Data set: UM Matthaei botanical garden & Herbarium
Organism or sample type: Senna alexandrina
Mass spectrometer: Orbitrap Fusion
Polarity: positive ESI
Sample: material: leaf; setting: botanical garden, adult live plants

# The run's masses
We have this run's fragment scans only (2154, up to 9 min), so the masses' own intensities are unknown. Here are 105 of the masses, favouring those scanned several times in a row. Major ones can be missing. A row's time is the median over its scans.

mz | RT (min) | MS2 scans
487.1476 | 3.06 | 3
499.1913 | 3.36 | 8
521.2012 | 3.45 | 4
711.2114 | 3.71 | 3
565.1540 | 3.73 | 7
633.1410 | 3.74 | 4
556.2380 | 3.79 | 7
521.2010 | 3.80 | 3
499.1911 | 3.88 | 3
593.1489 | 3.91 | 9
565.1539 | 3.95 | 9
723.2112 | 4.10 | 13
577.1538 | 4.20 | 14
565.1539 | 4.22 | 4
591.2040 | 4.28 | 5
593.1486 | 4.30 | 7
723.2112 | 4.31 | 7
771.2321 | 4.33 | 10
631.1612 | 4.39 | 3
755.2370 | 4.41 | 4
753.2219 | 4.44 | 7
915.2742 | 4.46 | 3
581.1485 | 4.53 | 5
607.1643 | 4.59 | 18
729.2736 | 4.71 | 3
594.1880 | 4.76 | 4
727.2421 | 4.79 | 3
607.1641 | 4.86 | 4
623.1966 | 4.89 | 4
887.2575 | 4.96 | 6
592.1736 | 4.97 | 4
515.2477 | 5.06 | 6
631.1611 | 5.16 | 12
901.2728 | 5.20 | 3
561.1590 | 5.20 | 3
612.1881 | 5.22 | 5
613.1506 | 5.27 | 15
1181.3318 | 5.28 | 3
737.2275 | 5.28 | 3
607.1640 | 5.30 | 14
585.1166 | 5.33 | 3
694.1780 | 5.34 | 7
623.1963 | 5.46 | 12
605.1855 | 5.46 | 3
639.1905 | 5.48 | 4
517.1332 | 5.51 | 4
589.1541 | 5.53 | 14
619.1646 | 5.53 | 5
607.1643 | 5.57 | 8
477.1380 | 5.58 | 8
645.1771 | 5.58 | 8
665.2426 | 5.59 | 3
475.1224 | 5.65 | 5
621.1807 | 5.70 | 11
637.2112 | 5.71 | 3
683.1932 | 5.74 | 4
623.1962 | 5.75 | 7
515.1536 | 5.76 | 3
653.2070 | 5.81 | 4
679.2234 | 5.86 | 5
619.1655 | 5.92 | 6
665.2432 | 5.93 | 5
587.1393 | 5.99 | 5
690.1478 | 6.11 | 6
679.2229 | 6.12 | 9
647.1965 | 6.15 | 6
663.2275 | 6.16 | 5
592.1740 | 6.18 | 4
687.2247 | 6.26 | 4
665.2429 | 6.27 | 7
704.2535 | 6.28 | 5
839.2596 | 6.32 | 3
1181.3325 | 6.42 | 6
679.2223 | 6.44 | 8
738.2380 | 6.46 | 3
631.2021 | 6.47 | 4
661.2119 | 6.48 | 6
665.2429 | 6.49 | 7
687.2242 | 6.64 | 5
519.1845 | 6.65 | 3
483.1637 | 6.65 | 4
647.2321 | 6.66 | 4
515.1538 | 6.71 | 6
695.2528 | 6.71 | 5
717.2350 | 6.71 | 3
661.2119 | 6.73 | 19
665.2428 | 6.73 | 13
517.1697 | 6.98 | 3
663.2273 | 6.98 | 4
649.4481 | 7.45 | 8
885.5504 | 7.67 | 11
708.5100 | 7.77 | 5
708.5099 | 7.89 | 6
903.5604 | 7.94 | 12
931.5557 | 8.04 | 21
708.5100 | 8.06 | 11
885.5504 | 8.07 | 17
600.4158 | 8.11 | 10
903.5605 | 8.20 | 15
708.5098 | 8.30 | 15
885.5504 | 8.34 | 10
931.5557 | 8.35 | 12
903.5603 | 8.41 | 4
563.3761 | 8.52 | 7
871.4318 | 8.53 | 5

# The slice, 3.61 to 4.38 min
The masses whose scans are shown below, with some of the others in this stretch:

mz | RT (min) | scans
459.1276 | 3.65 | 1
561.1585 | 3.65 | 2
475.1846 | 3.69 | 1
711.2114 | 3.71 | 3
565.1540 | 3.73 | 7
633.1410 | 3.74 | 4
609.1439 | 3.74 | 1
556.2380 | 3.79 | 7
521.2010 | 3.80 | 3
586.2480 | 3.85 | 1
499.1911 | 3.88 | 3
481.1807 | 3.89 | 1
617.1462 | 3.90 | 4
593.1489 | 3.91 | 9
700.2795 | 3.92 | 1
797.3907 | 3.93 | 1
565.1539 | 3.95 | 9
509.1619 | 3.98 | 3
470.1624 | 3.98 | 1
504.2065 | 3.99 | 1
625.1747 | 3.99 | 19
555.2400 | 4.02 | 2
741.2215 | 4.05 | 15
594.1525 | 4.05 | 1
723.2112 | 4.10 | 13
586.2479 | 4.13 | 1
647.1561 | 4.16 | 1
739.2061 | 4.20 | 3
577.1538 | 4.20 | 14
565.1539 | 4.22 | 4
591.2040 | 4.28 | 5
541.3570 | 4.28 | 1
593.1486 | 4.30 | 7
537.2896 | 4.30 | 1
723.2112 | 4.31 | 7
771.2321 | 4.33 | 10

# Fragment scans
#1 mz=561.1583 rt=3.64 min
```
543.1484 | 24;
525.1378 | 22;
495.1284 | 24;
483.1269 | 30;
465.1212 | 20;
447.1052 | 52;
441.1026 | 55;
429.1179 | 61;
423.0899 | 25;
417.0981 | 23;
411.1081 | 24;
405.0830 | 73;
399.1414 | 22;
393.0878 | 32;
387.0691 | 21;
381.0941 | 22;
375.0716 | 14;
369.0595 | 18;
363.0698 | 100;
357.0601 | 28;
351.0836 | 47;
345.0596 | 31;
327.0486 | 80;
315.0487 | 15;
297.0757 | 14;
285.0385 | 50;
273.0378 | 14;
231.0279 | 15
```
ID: Mass differences fit H2O to 543.1484, 2 H2O to 525.1378, C5H8O4 to 429.1179, C6H12O6 to 381.0941. Ion C27H29O13+, likely [M+H]+ of C27H28O13; structure open.

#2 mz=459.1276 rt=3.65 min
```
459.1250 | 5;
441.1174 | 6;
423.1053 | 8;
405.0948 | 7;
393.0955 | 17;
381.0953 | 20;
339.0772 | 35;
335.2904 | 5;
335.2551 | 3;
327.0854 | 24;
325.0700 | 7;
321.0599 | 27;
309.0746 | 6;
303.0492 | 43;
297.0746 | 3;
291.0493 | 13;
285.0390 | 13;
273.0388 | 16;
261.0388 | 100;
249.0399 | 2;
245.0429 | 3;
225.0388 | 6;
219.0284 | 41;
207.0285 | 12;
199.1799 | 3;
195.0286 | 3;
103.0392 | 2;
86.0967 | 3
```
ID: The ion is C23H23O10+.

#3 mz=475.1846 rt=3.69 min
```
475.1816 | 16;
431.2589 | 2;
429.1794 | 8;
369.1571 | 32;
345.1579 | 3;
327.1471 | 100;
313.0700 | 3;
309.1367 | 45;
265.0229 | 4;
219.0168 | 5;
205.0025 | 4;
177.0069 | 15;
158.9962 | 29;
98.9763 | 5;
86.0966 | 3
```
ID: Ion formula probably C25H28N2NaO6+. This ion alone may not settle the call.

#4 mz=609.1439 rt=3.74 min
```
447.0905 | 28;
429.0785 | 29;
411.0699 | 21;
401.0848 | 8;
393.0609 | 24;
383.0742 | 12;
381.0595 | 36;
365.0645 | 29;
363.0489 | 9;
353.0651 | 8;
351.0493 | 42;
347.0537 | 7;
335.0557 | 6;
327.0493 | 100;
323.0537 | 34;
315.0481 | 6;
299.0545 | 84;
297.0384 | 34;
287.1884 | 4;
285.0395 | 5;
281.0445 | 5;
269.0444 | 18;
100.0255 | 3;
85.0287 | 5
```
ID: The ion is C27H29O16+.

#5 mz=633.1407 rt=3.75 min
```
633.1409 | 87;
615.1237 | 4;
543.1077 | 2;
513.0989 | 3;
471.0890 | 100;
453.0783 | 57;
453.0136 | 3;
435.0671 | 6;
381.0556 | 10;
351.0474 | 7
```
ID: Mass differences fit C6H10O5 to 471.0890, C6H12O6 to 453.0783. [M+Na]+ of C27H30O16; a weak lead is Lutonarin, O=c1cc(-c2ccc(O)c(O)c2)oc2cc(OC3OC(CO)C(O)C(O)C3O)c(C3OC(CO)C(O)C(O)C3O)c(O)c12 or something close to it. Class: Flavonoids.
Possible structures for C27H30O16 [M+Na]+ (probability):
Lutonarin, O=c1cc(-c2ccc(O)c(O)c2)oc2cc(OC3OC(CO)C(O)C(O)C3O)c(C3OC(CO)C(O)C(O)C3O)c(O)c12 (20%)
Meloside L, O=c1cc(-c2ccc(O)c(O)c2)oc2cc(O)c(C3OC(CO)C(O)C(O)C3OC3OC(CO)C(O)C(O)C3O)c(O)c12 (6%)
2''-O-Galactopyranosylorientin, O=c1cc(-c2ccc(O)c(O)c2)oc2c(C3OC(CO)C(O)C(O)C3OC3OC(CO)C(O)C(O)C3O)c(O)cc(O)c12 (4%)
none of these (70%)

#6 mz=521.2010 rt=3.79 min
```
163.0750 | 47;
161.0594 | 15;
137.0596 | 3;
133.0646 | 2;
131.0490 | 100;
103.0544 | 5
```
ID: The ion is C26H33O11+.

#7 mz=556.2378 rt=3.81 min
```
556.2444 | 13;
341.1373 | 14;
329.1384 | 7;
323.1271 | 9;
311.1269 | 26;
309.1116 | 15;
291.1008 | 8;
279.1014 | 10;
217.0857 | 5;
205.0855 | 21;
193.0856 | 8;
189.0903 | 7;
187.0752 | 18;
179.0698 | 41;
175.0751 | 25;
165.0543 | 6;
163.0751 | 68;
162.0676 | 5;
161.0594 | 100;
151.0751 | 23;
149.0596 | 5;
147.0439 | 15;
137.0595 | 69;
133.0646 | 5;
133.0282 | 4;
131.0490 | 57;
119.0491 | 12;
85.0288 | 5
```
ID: [M+NH4]+ of C26H34O12; a weak lead is COc1cc(C(OC2OC(CO)C(O)C(O)C2O)C(CO)Oc2ccc(C=CCO)cc2OC)ccc1O or something close to it.

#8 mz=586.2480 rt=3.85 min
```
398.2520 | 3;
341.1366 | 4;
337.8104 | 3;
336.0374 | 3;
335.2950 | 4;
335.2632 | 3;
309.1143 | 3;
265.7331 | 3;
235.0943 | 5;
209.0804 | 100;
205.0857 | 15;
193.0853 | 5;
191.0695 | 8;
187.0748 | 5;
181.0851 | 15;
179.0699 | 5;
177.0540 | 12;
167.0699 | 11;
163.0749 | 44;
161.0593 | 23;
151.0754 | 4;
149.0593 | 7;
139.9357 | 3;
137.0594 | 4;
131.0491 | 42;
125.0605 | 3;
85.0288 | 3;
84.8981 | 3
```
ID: [M+NH4]+ of C27H36O13; a weak lead is COc1cc(C=CCO)ccc1OC(CO)C(OC1OC(CO)C(O)C(O)C1O)c1cc(OC)c(O)c(OC)c1 or something close to it.
Possible structures for C27H36O13 [M+NH4]+ (probability):
COc1cc(C=CCO)ccc1OC(CO)C(OC1OC(CO)C(O)C(O)C1O)c1cc(OC)c(O)c(OC)c1 (15%)
COc1cc(C=CCO)ccc1OC(CO)C(O)c1cc(OC)c(OC2OC(CO)C(O)C(O)C2O)c(OC)c1 (7%)
Guaiacylglycerol beta-sinapyl ether 7-O-glucoside, COc1cc(C(OC2OC(CO)C(O)C(O)C2O)C(CO)Oc2c(OC)cc(C=CCO)cc2OC)ccc1O (4%)
Citrusin B, COc1cc(C(O)C(CO)Oc2c(OC)cc(C=CCO)cc2OC)ccc1OC1OC(CO)C(O)C(O)C1O (3%)
none of these (71%)

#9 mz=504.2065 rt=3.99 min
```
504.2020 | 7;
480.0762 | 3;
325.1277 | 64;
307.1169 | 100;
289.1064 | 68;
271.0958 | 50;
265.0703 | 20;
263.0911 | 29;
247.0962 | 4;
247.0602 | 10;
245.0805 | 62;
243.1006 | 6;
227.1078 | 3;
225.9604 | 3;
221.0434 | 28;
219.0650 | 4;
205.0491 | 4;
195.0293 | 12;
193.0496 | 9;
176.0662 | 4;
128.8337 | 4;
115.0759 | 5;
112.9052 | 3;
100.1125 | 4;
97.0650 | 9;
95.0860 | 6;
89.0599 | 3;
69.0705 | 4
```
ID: Ion C22H34NO12+, likely [M+NH4]+ of C22H30O12; structure open.

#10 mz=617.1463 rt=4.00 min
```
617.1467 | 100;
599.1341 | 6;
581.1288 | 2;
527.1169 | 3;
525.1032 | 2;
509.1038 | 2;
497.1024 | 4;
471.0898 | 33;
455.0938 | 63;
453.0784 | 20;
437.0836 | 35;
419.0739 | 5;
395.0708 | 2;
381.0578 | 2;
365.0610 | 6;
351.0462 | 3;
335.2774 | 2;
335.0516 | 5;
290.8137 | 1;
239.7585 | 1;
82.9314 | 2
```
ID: [M+Na]+ of C27H30O15. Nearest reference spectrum Saponarin, O=c1cc(-c2ccc(O)cc2)oc2cc(OC3OC(CO)C(O)C(O)C3O)c(C3OC(CO)C(O)C(O)C3O)c(O)c12; the fit is partial, so an isomer is as likely. (Flavonoids)

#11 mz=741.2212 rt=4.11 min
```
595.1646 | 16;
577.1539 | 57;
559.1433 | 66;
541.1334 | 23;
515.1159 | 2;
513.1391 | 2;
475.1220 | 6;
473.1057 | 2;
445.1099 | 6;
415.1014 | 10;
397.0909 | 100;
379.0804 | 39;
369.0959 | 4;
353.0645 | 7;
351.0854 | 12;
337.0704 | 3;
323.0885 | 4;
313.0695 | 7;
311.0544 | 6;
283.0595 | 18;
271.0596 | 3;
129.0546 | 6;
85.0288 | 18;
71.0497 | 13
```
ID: Ion C33H41O19+, likely [M+H]+ of C33H40O19; structure open. Class: Flavonoids.

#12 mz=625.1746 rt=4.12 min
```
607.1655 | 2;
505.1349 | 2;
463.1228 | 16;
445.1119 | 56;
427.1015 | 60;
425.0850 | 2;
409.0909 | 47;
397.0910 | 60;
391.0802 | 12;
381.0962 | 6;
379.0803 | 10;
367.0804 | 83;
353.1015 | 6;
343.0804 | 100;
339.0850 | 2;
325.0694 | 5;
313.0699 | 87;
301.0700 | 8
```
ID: The ion is C28H33O16+.

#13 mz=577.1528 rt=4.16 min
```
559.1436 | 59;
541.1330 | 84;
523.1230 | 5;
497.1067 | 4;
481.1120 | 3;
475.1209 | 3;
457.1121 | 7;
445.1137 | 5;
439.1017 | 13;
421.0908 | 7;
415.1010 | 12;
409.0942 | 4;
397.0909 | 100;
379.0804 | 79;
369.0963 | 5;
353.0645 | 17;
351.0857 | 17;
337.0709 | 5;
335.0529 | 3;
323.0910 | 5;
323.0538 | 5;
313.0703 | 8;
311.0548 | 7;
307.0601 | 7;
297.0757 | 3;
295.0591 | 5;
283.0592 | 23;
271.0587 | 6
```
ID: The ion is C27H29O14+.

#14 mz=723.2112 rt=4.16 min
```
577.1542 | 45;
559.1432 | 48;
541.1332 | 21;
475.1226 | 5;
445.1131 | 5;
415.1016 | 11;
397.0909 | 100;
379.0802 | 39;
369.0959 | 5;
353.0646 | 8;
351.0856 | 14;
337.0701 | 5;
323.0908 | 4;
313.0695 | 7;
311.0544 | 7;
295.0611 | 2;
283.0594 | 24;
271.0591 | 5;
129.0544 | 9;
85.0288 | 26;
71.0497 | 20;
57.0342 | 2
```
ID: Ion C33H39O18+, likely [M+H]+ of C33H38O18; structure open. Class: Flavonoids.

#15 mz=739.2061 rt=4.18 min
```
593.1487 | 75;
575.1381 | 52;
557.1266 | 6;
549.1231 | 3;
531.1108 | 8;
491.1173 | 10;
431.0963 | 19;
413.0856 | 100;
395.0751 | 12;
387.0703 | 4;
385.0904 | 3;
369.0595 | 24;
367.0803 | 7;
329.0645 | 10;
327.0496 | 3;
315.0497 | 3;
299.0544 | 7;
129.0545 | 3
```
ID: Mass differences fit C6H10O4 to 593.1487. Ion C33H39O19+, likely [M+H]+ of C33H38O19; structure open.

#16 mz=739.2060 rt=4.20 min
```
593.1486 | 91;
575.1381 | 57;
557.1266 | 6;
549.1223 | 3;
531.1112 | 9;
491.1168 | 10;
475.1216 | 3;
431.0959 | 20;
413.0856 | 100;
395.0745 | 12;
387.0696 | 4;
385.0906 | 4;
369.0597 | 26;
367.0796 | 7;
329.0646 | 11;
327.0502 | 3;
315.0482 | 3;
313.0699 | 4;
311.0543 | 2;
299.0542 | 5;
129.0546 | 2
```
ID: Mass differences fit C6H10O4 to 593.1486. Ion C33H39O19+, likely [M+H]+ of C33H38O19; structure open.

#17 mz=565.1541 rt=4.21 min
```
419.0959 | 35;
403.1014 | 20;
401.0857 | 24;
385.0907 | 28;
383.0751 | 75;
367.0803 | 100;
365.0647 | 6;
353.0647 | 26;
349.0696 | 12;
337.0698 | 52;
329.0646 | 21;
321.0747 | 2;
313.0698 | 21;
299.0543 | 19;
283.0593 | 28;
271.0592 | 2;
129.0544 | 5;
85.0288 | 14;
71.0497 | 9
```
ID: Mass differences fit C6H10O4 to 419.0959, C6H10O5 to 403.1014, C6H12O6 to 385.0907. [M+H]+ of C26H28O14; a weak lead is O=c1cc(-c2ccc(O)cc2)oc2cc(OC3OC(CO)C(O)C(O)C3O)c(C3OCC(O)C(O)C3O)c(O)c12 or something close to it.

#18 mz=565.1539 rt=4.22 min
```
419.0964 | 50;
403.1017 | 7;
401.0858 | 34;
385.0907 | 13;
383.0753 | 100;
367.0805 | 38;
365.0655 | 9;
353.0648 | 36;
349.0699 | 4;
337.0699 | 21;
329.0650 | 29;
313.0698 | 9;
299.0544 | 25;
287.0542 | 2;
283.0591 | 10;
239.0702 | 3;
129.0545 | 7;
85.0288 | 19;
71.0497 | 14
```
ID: Mass differences fit C6H10O4 to 419.0964, C6H12O6 to 385.0907. Ion C26H29O14+, likely [M+H]+ of C26H28O14; structure open. Class: Flavonoids.
Possible structures for C26H28O14 [M+H]+ (probability):
CC1OC(OC2C(c3c(O)cc4oc(-c5ccc(O)c(O)c5)cc(=O)c4c3O)OC(CO)C2O)C(O)C(O)C1O (6%)
6-C-[2-O-rhamnopyranosyl-(1''->2')]-xylopyranosylluteolin, CC1OC(OC2C(c3c(O)cc4oc(-c5ccc(O)c(O)c5)cc(=O)c4c3O)OCC(O)C2O)C(O)C(O)C1O (4%)
none of these (90%)

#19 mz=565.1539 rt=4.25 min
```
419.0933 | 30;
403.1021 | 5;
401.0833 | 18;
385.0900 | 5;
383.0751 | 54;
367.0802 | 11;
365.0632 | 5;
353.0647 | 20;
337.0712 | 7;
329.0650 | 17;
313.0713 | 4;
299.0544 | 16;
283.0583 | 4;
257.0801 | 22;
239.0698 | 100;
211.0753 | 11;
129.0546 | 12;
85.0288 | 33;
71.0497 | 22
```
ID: Ion C26H29O14+, likely [M+H]+ of C26H28O14; structure open. Class: Flavonoids.

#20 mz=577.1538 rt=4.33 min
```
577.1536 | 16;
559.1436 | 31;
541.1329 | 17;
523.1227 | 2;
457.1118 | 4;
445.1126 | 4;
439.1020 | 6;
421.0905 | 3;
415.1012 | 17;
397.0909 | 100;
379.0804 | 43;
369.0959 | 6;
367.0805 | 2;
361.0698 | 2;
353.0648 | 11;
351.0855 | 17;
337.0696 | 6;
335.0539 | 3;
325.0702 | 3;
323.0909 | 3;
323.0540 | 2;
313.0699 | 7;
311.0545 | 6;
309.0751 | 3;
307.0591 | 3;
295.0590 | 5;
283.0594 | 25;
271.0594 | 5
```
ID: Mass differences fit H2O to 559.1436, 2 H2O to 541.1329, C6H10O5 to 415.1012, C6H12O6 to 397.0909. Ion C27H29O14+, likely [M+H]+ of C27H28O14; structure open. Class: Flavonoids.

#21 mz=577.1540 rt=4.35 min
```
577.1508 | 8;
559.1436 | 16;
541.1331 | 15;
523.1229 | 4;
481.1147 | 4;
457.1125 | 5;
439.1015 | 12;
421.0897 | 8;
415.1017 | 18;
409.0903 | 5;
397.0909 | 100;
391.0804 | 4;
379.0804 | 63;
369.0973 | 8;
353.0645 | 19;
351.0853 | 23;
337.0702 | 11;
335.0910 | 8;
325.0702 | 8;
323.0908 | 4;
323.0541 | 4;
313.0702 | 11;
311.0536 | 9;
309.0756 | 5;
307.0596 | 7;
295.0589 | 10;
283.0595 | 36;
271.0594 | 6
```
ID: Mass differences fit H2O to 559.1436, 2 H2O to 541.1331, C6H10O5 to 415.1017, C6H12O6 to 397.0909. Ion C27H29O14+, likely [M+H]+ of C27H28O14; structure open. Class: Flavonoids.

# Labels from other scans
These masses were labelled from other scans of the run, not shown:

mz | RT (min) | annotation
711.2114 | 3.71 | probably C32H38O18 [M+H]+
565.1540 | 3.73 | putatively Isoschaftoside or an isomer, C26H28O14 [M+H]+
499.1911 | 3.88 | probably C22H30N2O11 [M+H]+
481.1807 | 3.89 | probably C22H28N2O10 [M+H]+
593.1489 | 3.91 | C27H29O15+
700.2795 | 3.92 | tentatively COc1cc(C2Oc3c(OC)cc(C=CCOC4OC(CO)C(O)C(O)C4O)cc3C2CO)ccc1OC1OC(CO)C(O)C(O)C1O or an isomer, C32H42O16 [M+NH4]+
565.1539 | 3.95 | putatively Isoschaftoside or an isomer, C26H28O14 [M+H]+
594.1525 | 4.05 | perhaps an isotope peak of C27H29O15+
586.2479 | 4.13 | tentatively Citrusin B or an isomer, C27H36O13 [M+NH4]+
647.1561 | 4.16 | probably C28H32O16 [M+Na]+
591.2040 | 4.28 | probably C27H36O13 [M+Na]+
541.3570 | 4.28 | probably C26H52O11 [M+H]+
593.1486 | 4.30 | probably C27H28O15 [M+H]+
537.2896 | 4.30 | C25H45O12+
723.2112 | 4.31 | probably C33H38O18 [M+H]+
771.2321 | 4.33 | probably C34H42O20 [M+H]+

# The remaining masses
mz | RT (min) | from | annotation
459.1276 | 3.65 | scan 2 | C23H23O10+
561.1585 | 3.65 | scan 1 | probably C27H28O13 [M+H]+
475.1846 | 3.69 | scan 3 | tentatively C25H28N2NaO6+
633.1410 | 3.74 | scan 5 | tentatively Lutonarin or an isomer, C27H30O16 [M+Na]+
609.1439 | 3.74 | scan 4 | C27H29O16+
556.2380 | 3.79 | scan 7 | tentatively COc1cc(C(OC2OC(CO)C(O)C(O)C2O)C(CO)Oc2ccc(C=CCO)cc2OC)ccc1O or an isomer, C26H34O12 [M+NH4]+
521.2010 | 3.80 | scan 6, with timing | probably [M+H-H2O]+ of the molecule that gives 556.2380 (C26H34O12)
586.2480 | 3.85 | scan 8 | tentatively COc1cc(C=CCO)ccc1OC(CO)C(OC1OC(CO)C(O)C(O)C1O)c1cc(OC)c(O)c(OC)c1 or an isomer, C27H36O13 [M+NH4]+
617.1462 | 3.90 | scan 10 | tentatively Saponarin or an isomer, C27H30O15 [M+Na]+
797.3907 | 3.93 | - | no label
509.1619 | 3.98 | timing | probably [M+Na]+ of the molecule that gives 504.2065 (C22H30O12)
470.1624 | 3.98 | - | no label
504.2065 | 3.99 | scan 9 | probably C22H30O12 [M+NH4]+
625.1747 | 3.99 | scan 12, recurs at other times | C28H33O16+ (perhaps background, or a peak's tail)
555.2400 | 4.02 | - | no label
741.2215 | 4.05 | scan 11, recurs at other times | probably C33H40O19 [M+H]+ (perhaps background, or a peak's tail)
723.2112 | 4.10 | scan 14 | probably C33H38O18 [M+H]+
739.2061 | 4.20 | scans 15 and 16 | probably C33H38O19 [M+H]+
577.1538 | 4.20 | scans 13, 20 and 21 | probably C27H28O14 [M+H]+
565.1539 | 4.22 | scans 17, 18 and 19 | tentatively O=c1cc(-c2ccc(O)cc2)oc2cc(OC3OC(CO)C(O)C(O)C3O)c(C3OCC(O)C(O)C3O)c(O)c12 or an isomer, C26H28O14 [M+H]+

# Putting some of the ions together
- At 3.79 min, 2 masses probably come from one molecule, tentatively COc1cc(C(OC2OC(CO)C(O)C(O)C2O)C(CO)Oc2ccc(C=CCO)cc2OC)ccc1O or an isomer (C26H34O12): 556.2380 [M+NH4]+ and 521.2010 [M+H-H2O]+.
- At 3.99 min, 2 masses probably come from one molecule, C22H30O12: 504.2065 [M+NH4]+ and 509.1619 [M+Na]+.